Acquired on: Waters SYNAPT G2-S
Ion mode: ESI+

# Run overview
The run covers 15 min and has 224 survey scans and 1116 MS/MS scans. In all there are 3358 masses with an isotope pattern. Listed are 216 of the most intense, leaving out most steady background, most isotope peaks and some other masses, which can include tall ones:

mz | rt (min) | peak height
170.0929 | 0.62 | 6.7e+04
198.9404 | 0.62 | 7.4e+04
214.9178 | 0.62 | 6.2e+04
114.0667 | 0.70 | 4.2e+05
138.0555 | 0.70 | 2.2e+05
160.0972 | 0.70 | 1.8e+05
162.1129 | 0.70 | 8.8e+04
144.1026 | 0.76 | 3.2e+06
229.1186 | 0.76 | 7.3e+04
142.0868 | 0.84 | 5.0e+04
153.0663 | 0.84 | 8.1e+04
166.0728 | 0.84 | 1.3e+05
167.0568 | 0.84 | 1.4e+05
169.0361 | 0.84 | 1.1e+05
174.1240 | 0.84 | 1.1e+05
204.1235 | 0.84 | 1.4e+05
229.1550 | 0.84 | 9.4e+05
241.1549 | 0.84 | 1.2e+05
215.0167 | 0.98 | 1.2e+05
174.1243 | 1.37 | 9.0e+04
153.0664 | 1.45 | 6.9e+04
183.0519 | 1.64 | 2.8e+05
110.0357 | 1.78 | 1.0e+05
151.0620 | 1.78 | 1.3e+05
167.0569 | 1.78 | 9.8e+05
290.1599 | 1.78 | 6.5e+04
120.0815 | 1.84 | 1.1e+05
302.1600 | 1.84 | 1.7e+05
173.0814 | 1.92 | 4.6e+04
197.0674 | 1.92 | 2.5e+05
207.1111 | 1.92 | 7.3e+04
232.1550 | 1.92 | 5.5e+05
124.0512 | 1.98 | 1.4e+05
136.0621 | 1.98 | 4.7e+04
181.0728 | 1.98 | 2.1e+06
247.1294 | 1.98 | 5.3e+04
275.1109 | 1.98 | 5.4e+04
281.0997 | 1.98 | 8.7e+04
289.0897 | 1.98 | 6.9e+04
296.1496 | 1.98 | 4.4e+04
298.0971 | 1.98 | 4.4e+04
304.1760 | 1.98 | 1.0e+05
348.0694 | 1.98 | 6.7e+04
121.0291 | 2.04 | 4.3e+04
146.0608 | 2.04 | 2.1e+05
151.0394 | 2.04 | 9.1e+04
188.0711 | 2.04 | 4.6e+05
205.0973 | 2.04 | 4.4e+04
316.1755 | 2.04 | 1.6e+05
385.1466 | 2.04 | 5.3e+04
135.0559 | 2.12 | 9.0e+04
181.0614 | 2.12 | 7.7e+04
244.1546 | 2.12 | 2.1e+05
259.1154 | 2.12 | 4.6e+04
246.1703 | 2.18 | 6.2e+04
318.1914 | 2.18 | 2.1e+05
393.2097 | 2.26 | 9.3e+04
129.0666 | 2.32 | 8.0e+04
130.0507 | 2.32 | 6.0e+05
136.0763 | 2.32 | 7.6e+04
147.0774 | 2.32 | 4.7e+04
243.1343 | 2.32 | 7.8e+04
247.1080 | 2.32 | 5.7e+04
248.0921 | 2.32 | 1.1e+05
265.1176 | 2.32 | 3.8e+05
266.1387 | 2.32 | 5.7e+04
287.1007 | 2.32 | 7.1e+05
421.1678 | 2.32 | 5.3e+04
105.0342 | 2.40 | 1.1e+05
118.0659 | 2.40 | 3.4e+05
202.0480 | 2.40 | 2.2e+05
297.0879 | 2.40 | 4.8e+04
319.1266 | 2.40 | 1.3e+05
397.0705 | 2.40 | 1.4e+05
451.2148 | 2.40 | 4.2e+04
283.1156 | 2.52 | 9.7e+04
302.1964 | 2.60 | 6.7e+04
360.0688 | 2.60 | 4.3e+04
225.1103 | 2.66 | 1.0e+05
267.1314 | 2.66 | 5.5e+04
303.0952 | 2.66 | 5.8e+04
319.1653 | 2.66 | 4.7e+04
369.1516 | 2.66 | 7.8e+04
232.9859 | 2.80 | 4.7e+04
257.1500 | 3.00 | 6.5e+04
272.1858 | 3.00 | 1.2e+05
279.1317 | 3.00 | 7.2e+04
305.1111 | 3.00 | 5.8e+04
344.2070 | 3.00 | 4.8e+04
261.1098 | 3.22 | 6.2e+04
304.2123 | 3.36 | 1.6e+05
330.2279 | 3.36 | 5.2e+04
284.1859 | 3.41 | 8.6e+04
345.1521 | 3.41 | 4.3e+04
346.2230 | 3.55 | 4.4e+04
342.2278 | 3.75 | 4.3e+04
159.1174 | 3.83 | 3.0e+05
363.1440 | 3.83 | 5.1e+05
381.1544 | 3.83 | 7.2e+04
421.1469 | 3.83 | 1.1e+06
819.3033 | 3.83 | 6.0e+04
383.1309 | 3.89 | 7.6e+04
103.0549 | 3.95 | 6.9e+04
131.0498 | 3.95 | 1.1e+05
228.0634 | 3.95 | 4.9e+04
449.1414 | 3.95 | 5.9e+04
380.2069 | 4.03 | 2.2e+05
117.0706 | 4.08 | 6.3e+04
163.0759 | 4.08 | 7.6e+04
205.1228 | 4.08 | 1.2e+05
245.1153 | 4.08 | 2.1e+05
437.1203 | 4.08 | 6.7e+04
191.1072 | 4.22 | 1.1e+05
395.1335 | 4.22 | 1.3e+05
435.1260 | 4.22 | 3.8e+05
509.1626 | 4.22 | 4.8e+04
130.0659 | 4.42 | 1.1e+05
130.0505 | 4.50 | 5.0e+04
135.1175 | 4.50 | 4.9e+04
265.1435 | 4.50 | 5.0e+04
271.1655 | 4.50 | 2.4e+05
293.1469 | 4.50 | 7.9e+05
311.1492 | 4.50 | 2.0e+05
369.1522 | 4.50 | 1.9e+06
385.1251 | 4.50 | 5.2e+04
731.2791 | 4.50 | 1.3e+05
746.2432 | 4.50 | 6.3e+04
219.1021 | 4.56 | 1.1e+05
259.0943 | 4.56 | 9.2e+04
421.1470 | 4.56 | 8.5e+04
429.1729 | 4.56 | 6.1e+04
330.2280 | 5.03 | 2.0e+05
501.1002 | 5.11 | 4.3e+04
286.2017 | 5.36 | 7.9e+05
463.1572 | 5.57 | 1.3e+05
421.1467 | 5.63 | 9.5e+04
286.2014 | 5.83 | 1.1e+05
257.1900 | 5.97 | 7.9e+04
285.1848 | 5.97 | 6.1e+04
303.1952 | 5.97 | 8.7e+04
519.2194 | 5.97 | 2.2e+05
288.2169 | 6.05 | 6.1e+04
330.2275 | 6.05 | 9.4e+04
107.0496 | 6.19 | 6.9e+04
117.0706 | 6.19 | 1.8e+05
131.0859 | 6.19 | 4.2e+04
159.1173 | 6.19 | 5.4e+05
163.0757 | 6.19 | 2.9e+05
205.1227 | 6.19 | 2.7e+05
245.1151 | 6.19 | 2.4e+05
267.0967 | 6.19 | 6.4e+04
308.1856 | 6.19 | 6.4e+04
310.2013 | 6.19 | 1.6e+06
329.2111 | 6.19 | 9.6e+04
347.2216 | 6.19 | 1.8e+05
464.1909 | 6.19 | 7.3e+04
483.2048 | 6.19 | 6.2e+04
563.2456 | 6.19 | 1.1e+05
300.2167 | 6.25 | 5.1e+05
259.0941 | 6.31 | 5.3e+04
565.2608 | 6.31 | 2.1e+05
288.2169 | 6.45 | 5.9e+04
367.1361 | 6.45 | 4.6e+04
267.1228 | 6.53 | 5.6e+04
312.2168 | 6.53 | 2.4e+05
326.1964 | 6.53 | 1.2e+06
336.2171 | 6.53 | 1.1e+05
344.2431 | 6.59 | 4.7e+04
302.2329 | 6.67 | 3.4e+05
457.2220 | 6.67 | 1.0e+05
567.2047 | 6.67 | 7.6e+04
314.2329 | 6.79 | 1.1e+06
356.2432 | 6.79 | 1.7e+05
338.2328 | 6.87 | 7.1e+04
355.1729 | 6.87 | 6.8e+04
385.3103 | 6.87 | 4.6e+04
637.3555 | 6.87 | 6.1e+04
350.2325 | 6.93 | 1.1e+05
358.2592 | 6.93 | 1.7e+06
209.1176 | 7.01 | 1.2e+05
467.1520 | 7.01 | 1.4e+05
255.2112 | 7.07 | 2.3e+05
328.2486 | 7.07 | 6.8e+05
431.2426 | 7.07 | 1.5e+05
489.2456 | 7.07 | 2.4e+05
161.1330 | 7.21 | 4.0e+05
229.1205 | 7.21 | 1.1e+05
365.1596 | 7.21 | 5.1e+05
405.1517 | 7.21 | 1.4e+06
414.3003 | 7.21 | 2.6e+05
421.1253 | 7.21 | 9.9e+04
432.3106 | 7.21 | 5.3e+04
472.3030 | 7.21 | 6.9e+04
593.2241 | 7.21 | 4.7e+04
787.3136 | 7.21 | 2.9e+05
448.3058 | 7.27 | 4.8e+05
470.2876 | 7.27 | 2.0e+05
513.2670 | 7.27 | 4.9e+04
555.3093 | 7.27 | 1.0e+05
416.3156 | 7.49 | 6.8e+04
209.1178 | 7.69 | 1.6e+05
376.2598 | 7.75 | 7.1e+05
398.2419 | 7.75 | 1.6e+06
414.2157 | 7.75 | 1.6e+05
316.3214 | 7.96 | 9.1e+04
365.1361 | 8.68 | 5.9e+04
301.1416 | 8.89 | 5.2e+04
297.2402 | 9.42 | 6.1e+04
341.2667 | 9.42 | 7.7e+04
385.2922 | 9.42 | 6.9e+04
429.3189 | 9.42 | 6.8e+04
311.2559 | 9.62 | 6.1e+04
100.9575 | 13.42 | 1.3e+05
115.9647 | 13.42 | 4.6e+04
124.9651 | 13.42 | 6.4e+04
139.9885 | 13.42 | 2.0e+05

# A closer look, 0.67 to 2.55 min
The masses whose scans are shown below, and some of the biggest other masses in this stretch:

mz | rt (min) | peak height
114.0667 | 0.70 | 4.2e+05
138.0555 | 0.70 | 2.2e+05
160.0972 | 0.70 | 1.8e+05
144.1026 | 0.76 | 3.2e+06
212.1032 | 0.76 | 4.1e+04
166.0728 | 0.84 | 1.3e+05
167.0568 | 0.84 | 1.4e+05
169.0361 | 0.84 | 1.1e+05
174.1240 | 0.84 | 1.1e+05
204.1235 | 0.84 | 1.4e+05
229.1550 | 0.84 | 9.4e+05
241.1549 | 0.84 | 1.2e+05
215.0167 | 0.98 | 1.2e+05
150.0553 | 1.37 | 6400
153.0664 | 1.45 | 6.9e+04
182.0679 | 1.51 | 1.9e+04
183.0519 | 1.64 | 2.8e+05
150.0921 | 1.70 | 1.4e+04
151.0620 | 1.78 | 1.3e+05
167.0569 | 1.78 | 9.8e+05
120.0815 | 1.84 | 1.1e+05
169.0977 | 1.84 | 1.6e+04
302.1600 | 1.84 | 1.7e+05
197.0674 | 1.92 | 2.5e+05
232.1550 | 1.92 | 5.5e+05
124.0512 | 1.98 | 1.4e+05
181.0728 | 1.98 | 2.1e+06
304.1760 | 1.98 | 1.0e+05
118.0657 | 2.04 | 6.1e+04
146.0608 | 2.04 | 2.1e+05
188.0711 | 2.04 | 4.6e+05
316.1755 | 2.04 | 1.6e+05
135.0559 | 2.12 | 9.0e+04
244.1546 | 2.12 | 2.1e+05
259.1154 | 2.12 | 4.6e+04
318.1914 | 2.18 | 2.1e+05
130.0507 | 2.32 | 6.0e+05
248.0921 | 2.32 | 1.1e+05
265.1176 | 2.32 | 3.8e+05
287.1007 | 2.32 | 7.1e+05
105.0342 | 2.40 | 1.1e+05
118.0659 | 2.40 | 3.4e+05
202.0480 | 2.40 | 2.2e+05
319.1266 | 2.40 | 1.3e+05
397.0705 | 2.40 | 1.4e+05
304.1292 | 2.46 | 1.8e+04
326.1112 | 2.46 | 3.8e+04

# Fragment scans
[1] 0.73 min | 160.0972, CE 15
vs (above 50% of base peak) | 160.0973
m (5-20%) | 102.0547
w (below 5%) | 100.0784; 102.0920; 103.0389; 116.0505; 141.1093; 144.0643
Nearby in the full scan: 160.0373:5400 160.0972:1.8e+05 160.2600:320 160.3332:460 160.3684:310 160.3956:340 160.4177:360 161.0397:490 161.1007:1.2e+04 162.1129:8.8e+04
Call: Likely formula C7H13NO3 ([M+H]+, ion C7H14NO3+).
Ranked candidates for C7H13NO3 [M+H]+:
- 2-hydroxy-1-(2-methylmorpholin-4-yl)ethanone, CC1CN(C(=O)CO)CCO1, p=29%
- 2-hydroxy-1-[(3R)-3-methylmorpholin-4-yl]ethanone, CC1COCCN1C(=O)CO, p=10%
- none of these, p=61%
Annotated peaks:
- 102.0547: C4H8NO2+ loss of C3H6O
- 102.0920: C5H12NO+ loss of C2H2O2
- 103.0389: C4H7O3+ loss of C3H7N
- 144.0643: C6H10NO3+ loss of CH4
- 160.0973: C7H14NO3+ (precursor)

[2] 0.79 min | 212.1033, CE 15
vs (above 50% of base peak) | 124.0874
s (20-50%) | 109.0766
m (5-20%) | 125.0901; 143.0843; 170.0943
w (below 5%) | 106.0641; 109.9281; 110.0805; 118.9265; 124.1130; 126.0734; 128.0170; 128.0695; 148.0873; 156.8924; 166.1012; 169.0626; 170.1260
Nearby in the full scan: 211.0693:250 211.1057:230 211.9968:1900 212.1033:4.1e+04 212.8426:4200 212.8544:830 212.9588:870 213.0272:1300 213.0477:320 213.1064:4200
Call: Likely formula C9H13N3O3 ([M+H]+, ion C9H14N3O3+). Class: Carboxylic acids and derivatives.
Ranked candidates for C9H13N3O3 [M+H]+:
- N-Acetyl-1-methyl-histidine, CC(=O)NC(Cc1cn(C)cn1)C(=O)O, p=31%
- none of these, p=69%
Annotated peaks:
- 109.0766: C6H9N2+
- 124.0874: C6H10N3+ loss of C3H4O3

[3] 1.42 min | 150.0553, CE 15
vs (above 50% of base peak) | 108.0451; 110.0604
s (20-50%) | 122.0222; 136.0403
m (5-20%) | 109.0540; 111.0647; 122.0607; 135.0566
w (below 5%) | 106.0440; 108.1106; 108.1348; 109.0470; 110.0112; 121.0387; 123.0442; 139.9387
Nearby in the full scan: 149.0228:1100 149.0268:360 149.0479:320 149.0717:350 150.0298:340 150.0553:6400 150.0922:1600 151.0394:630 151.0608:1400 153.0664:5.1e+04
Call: Ion formula probably C8H8NO2+. This scan alone may not settle the call.
Ranked candidates for C8H7NO2 [M+H]+:
- 2H-oxepino[4,5-b][1,4]oxazine, C1=CC2=C(C=CO1)OCC=N2, p=13%
- 1H-pyrido[2,1-c][1,4]oxazin-8-one, O=c1ccn2c(c1)COC=C2, p=10%
- 4-hydroxy-5,6-dihydrocyclopenta[c]pyridin-7-one, O=C1CCc2c(O)cncc21, p=7%
- 2-pyridin-1-ium-1-ylprop-2-enoate, C=C(C(=O)[O-])[n+]1ccccc1, p=4%
- none of these, p=66%
Annotated peaks:
- 108.0451: C6H6NO+ loss of C2H2O
- 122.0607: C7H8NO+ loss of CO
- 136.0403: C7H6NO2+ loss of CH2

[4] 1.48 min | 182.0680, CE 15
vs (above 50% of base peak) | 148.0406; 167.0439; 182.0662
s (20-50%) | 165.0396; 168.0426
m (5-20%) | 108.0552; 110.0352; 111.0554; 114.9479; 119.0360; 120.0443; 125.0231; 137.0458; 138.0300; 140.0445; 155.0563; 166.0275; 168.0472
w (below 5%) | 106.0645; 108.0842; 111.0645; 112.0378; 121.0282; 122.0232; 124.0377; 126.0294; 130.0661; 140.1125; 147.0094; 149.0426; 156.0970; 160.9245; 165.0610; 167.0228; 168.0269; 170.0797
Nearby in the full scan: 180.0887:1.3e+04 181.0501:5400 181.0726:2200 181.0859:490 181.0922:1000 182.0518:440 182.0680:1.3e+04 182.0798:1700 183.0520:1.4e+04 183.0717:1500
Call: Likely formula C6H7N5O2 ([M+H]+, ion C6H8N5O2+).
Ranked candidates for C6H7N5O2 [M+H]+:
- 2-amino-8-methoxy-1,7-dihydropurin-6-one, COc1nc2nc(N)[nH]c(=O)c2[nH]1, p=7%
- 2-imino-7-methyl-3H-purine-6,8-diol, Cn1c(=O)[nH]c2[nH]c(N)nc(=O)c21, p=3%
- none of these, p=90%
Annotated peaks:
- 108.0552: C5H6N3+ loss of CH2N2O2
- 110.0352: C4H4N3O+ loss of C2H4N2O
- 111.0554: C5H7N2O+ loss of CHN3O
- 119.0360: C5H3N4+ loss of CH5NO2
- 126.0294: C4H4N3O2+ loss of C2H4N2
- 137.0458: C5H5N4O+ loss of CH3NO
- 138.0300: C5H4N3O2+ loss of CH4N2
- 140.0445: C5H6N3O2+ loss of CH2N2
- 155.0563: C5H7N4O2+ loss of HCN
- 165.0396: C6H5N4O2+ loss of NH3
- 182.0662: C6H8N5O2+ (precursor)

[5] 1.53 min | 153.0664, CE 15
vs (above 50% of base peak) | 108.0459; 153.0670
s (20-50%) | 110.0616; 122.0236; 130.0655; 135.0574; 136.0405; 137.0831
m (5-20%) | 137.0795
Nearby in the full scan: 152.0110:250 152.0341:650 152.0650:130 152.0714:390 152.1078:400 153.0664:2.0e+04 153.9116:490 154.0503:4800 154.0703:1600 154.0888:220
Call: Likely formula C7H8N2O2 ([M+H]+, ion C7H9N2O2+).
Ranked candidates for C7H8N2O2 [M+H]+:
- N1-Methyl-2-pyridone-5-carboxamide, Cn1cc(C(N)=O)ccc1=O, p=34%
- none of these, p=66%
Annotated peaks:
- 108.0459: C6H6NO+ loss of CH3NO
- 122.0236: C6H4NO2+ loss of CH5N
- 136.0405: C7H6NO2+ loss of NH3
- 153.0670: C7H9N2O2+ (precursor)

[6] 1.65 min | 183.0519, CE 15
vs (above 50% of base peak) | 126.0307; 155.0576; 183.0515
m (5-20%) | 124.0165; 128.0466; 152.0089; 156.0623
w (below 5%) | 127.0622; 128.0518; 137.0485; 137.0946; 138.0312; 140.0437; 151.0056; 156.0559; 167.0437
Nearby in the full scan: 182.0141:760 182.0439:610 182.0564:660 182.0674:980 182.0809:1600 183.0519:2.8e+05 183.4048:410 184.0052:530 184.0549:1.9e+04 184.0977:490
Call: Likely formula C6H6N4O3 ([M+H]+, ion C6H7N4O3+). Class: Imidazopyrimidines.
Ranked candidates for C6H6N4O3 [M+H]+:
- 1-methyluric acid, Cn1c(=O)[nH]c2[nH]c(=O)[nH]c2c1=O, p=37%
- 3-methyl-4,9-dihydropurine-2,6,8-trione, CN1C(=O)NC(=O)C2=NC(=O)NC21, p=28%
- CN1C(=O)NC(=N)C(=NC=O)C1=O, p=17%
- 2-methoxy-7,9-dihydro-1H-purine-6,8-dione, COc1nc2[nH]c(=O)[nH]c2c(=O)[nH]1, p=8%
- none of these, p=10%
Annotated peaks:
- 126.0307: C4H4N3O2+ loss of C2H3NO
- 128.0466: C4H6N3O2+ loss of C2HNO
- 155.0576: C5H7N4O2+ loss of CO
- 183.0515: C6H7N4O3+ (precursor)

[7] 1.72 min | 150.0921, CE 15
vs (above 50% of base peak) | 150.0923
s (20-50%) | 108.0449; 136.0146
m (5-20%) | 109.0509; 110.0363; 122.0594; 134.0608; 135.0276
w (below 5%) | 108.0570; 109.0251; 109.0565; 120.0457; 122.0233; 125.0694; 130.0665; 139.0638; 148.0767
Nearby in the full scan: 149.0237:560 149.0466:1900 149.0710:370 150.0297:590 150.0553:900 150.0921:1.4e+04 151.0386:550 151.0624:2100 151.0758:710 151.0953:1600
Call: Ion formula C9H12NO+; adduct and structure open.
Annotated peaks:
- 108.0449: C6H6NO+ loss of C3H6
- 120.0457: C7H6NO+ loss of C2H6
- 122.0594: C7H8NO+ loss of C2H4
- 134.0608: C8H8NO+ loss of CH4
- 150.0923: C9H12NO+ (precursor)

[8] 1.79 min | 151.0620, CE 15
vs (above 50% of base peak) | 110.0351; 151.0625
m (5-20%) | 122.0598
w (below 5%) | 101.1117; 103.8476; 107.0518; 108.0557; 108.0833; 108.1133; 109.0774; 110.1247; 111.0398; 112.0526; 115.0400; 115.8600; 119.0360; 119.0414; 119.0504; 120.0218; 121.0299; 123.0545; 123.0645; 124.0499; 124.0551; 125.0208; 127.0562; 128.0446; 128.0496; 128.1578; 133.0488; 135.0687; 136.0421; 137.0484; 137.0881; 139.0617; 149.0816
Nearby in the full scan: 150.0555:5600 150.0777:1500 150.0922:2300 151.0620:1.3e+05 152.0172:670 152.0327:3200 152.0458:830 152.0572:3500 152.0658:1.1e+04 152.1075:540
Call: Ion formula C6H7N4O+; adduct and structure open.
Annotated peaks:
- 108.0557: C5H6N3+ loss of HNCO
- 110.0351: C4H4N3O+ loss of C2H3N
- 119.0360: C5H3N4+ loss of CH4O
- 151.0625: C6H7N4O+ (precursor)

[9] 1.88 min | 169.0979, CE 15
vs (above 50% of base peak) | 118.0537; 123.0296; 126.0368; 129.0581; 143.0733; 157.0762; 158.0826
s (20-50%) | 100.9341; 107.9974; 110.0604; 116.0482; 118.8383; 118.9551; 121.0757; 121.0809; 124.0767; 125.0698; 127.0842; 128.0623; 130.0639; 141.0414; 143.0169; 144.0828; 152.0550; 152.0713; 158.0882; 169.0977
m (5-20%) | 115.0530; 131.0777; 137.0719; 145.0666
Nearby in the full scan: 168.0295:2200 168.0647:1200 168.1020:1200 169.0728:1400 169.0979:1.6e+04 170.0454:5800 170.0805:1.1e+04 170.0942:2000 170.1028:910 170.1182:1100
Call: Mass differences fit NH3 to 152.0713, CH4O to 137.0719, CH3NO to 124.0767. Small ions: 124.0767 C7H10NO+.

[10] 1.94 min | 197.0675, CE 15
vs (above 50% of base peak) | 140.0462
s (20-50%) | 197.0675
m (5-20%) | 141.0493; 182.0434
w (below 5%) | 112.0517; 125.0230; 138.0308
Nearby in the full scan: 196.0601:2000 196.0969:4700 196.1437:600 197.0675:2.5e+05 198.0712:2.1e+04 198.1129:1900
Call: [M+H]+, C7H8N4O3, Cn1c(=O)[nH]c2[nH]c(=O)n(C)c2c1=O, 1,7-dimethyluric acid [level 2] No standard was run, so an isomer is possible. Compound class: Imidazopyrimidines.
Annotated peaks:
- 138.0308: C5H4N3O2+ loss of C2H5NO
- 140.0462: C5H6N3O2+ loss of C2H3NO
- 197.0675: C7H9N4O3+ (precursor)

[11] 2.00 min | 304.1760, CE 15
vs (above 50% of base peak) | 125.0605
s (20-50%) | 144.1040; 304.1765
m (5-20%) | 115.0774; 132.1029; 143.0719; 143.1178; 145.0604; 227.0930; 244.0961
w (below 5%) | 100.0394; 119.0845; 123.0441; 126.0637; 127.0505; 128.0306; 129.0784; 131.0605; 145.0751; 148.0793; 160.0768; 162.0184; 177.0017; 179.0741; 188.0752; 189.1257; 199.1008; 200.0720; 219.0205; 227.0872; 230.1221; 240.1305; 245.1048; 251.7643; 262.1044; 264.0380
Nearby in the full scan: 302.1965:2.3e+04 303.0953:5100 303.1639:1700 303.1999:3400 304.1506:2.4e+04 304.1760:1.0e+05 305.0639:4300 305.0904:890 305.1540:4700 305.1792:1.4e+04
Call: Ion formula C14H26NO6+; adduct and structure open.
Annotated peaks:
- 125.0605: C7H9O2+
- 132.1029: C6H14NO2+
- 227.0930: C11H15O5+
- 304.1765: C14H26NO6+ (precursor)

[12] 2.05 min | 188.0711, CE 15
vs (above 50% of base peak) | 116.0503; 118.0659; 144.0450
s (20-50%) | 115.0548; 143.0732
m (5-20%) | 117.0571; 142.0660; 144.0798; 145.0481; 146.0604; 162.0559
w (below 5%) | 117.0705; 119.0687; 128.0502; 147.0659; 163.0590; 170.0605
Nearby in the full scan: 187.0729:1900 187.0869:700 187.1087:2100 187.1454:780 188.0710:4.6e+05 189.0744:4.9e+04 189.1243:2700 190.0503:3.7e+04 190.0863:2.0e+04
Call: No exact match. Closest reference: Methyl indole-3-carboxylate, COC(=O)c1c[nH]c2ccccc12 ([M+H]+ 176.0706), shifted by +12.0000 (+C). Formula C11H9NO2, [M+H]+. The scaffold is a hypothesis.
Annotated peaks:
- 116.0503: C8H6N+ loss of C3H4O2
- 117.0705: C9H9+ loss of C2HNO2
- 118.0659: C8H8N+ loss of C3H2O2
- 128.0502: C9H6N+ loss of C2H4O2
- 144.0450: C9H6NO+ loss of C2H4O
- 144.0798: C10H10N+ loss of CO2
- 146.0604: C9H8NO+ loss of C2H2O
- 162.0559: C9H8NO2+ loss of C2H2

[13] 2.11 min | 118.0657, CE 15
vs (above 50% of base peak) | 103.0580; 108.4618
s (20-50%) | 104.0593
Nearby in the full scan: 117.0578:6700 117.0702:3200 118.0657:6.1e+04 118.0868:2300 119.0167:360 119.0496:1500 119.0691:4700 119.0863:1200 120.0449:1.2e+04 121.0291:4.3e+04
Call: Comes out with scan 12, whose fragments include this mass, so it may be a piece broken off in the ion source. Going by this scan only: Ion formula probably C8H8N+. May be an in-source fragment. Much of the strong signal is not assigned to this ion.

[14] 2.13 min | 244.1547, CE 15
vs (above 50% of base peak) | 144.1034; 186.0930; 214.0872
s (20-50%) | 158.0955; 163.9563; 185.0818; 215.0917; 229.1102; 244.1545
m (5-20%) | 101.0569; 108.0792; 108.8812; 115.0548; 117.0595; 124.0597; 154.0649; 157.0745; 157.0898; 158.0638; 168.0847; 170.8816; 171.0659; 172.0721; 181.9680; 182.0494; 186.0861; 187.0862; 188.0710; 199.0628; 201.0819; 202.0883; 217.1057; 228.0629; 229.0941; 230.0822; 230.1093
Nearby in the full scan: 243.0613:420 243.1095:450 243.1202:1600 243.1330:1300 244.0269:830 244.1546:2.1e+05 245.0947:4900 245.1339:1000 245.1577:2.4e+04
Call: Ion formula probably C12H22NO4+. This scan alone may not settle the call. Much of the strong signal is not assigned to this ion.

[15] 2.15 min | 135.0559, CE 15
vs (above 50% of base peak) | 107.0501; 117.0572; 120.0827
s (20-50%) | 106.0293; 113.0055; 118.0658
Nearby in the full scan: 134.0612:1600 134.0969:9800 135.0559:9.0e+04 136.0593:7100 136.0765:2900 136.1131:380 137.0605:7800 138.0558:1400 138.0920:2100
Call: Ion formula C7H7N2O+; adduct and structure open. This scan alone may not settle the call. Much of the strong signal is not assigned to this ion.

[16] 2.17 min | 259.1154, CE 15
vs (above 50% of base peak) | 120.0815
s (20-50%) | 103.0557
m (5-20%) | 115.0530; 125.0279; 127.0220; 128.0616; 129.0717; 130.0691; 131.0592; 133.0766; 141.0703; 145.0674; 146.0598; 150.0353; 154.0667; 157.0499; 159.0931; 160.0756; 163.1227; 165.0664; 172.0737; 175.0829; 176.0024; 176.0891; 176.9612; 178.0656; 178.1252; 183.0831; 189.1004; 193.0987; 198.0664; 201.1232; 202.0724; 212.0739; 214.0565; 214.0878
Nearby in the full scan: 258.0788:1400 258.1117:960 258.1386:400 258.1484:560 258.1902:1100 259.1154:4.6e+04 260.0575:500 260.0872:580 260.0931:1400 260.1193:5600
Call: Small ions: 141.0703 C11H9+, 120.0815 C8H10N+.

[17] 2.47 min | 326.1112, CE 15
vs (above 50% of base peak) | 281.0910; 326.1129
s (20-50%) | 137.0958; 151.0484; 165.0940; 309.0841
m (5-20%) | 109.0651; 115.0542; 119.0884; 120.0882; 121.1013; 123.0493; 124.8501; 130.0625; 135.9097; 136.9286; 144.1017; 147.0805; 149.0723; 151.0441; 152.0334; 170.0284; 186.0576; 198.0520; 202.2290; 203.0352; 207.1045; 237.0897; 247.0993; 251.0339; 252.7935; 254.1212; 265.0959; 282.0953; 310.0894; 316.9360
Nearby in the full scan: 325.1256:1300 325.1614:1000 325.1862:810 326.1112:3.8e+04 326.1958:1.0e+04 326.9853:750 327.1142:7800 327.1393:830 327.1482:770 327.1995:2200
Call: Likely indol-3-ylacetylglutamine, NC(=O)CCC(NC(=O)Cc1c[nH]c2ccccc12)C(=O)O (C15H17N3O4, [M+Na]+). Class: Carboxylic acids and derivatives. This scan alone may not settle the call.
Ranked candidates for C15H17N3O4 [M+Na]+:
- indol-3-ylacetylglutamine, NC(=O)CCC(NC(=O)Cc1c[nH]c2ccccc12)C(=O)O, p=70%
- NC(=O)CCC(NC(=O)Cc1cc2ccccc2[nH]1)C(=O)O, p=3%
- none of these, p=27%
Annotated peaks:
- 109.0651: C7H9O+
- 115.0542: C9H7+
- 121.1013: C9H13+
- 137.0958: C9H13O+
- 144.1017: C7H14NO2+
- 147.0805: C10H11O+
- 149.0723: C8H9N2O+
- 151.0484: C5H8N2NaO2+
- 152.0334: C7H6NO3+
- 203.0352: C11H7O4+
- 237.0897: C14H14NaO2+ loss of CH3N3O2
- 251.0339: C13H8NaO4+ loss of C2H9N3
- 265.0959: C14H14N2NaO2+ loss of CH3NO2
- 281.0910: C14H14N2NaO3+ loss of CH3NO
- 309.0841: C15H14N2NaO4+ loss of NH3
- 326.1129: C15H17N3NaO4+ (precursor)

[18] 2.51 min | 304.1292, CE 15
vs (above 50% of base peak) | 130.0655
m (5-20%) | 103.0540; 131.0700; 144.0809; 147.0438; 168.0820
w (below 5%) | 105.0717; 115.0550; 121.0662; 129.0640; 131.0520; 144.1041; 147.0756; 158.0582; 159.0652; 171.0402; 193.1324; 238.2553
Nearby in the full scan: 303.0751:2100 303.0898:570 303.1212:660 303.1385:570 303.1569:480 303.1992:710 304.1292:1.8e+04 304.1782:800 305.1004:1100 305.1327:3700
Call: Comes out with scan 17, and together they fit one molecule, C15H17N3O4, as [M+Na]+ there and [M+H]+ here. That would make the ion C15H18N3O4+.
Ranked candidates for C15H17N3O4 [M+H]+:
- indol-3-ylacetylglutamine, NC(=O)CCC(NC(=O)Cc1c[nH]c2ccccc12)C(=O)O, p=20%
- NC(=O)C(CCC(=O)O)NC(=O)Cc1c[nH]c2ccccc12 (in silico), p=3%
- none of these, p=77%
Annotated peaks:
- 103.0540: C8H7+
- 130.0655: C9H8N+
- 144.0809: C10H10N+
- 147.0438: C9H7O2+
- 159.0652: C7H11O4+
- 168.0820: C12H10N+

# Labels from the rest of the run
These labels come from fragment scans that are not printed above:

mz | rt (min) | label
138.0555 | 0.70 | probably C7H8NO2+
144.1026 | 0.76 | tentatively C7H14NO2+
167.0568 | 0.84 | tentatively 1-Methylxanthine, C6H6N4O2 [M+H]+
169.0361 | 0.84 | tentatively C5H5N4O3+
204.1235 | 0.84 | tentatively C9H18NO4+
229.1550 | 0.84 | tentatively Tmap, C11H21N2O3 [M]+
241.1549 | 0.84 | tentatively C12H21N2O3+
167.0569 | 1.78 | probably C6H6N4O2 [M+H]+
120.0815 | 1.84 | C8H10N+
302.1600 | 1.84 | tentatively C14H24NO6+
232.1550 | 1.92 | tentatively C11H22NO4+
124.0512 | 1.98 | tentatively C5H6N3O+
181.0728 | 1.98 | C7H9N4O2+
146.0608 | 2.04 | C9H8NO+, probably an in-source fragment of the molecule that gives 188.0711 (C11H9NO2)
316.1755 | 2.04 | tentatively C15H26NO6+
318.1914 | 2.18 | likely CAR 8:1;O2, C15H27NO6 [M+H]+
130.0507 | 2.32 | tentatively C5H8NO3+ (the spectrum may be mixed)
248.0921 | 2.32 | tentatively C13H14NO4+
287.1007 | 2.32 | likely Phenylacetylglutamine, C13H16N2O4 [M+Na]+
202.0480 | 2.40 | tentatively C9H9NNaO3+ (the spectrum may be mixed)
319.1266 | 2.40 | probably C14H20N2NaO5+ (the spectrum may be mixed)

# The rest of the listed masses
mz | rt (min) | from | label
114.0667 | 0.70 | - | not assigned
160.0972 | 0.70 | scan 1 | probably C7H13NO3 [M+H]+
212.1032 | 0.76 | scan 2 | probably C9H13N3O3 [M+H]+
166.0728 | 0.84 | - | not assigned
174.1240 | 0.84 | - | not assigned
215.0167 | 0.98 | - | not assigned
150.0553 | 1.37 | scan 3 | tentatively C8H8NO2+
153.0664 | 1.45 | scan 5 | probably C7H8N2O2 [M+H]+
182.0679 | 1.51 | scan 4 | probably C6H7N5O2 [M+H]+
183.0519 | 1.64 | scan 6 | probably C6H6N4O3 [M+H]+
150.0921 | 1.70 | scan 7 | C9H12NO+
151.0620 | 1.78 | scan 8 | C6H7N4O+
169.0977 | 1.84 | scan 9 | not assigned
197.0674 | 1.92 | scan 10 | putatively 1,7-dimethyluric acid, C7H8N4O3 [M+H]+
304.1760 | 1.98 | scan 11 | C14H26NO6+
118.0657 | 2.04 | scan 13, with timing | C8H8N+, probably an in-source fragment of the molecule that gives 188.0711 (C11H9NO2)
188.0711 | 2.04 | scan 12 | probably C11H9NO2 [M+H]+
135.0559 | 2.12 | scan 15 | probably C7H7N2O+ (the spectrum may be mixed)
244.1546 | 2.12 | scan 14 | tentatively C12H22NO4+ (the spectrum may be mixed)
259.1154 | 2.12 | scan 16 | not assigned
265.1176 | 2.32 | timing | probably [M+H]+ of the molecule that gives 287.1007 (likely Phenylacetylglutamine)
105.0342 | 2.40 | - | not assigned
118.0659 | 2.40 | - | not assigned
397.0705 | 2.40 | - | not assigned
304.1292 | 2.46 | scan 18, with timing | probably [M+H]+ of the molecule that gives 326.1112 (likely indol-3-ylacetylglutamine)
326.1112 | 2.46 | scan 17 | likely indol-3-ylacetylglutamine, C15H17N3O4 [M+Na]+

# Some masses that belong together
- At 2.04 min, 3 masses probably come from one molecule, C11H9NO2: 188.0711 [M+H]+, 118.0657 fragment and 146.0608 fragment.
- At 2.32 min, 2 masses probably come from one molecule, likely Phenylacetylglutamine (C13H16N2O4): 287.1007 [M+Na]+ and 265.1176 [M+H]+.
- At 2.46 min, 2 masses probably come from one molecule, likely indol-3-ylacetylglutamine (C15H17N3O4): 326.1112 [M+Na]+ and 304.1292 [M+H]+.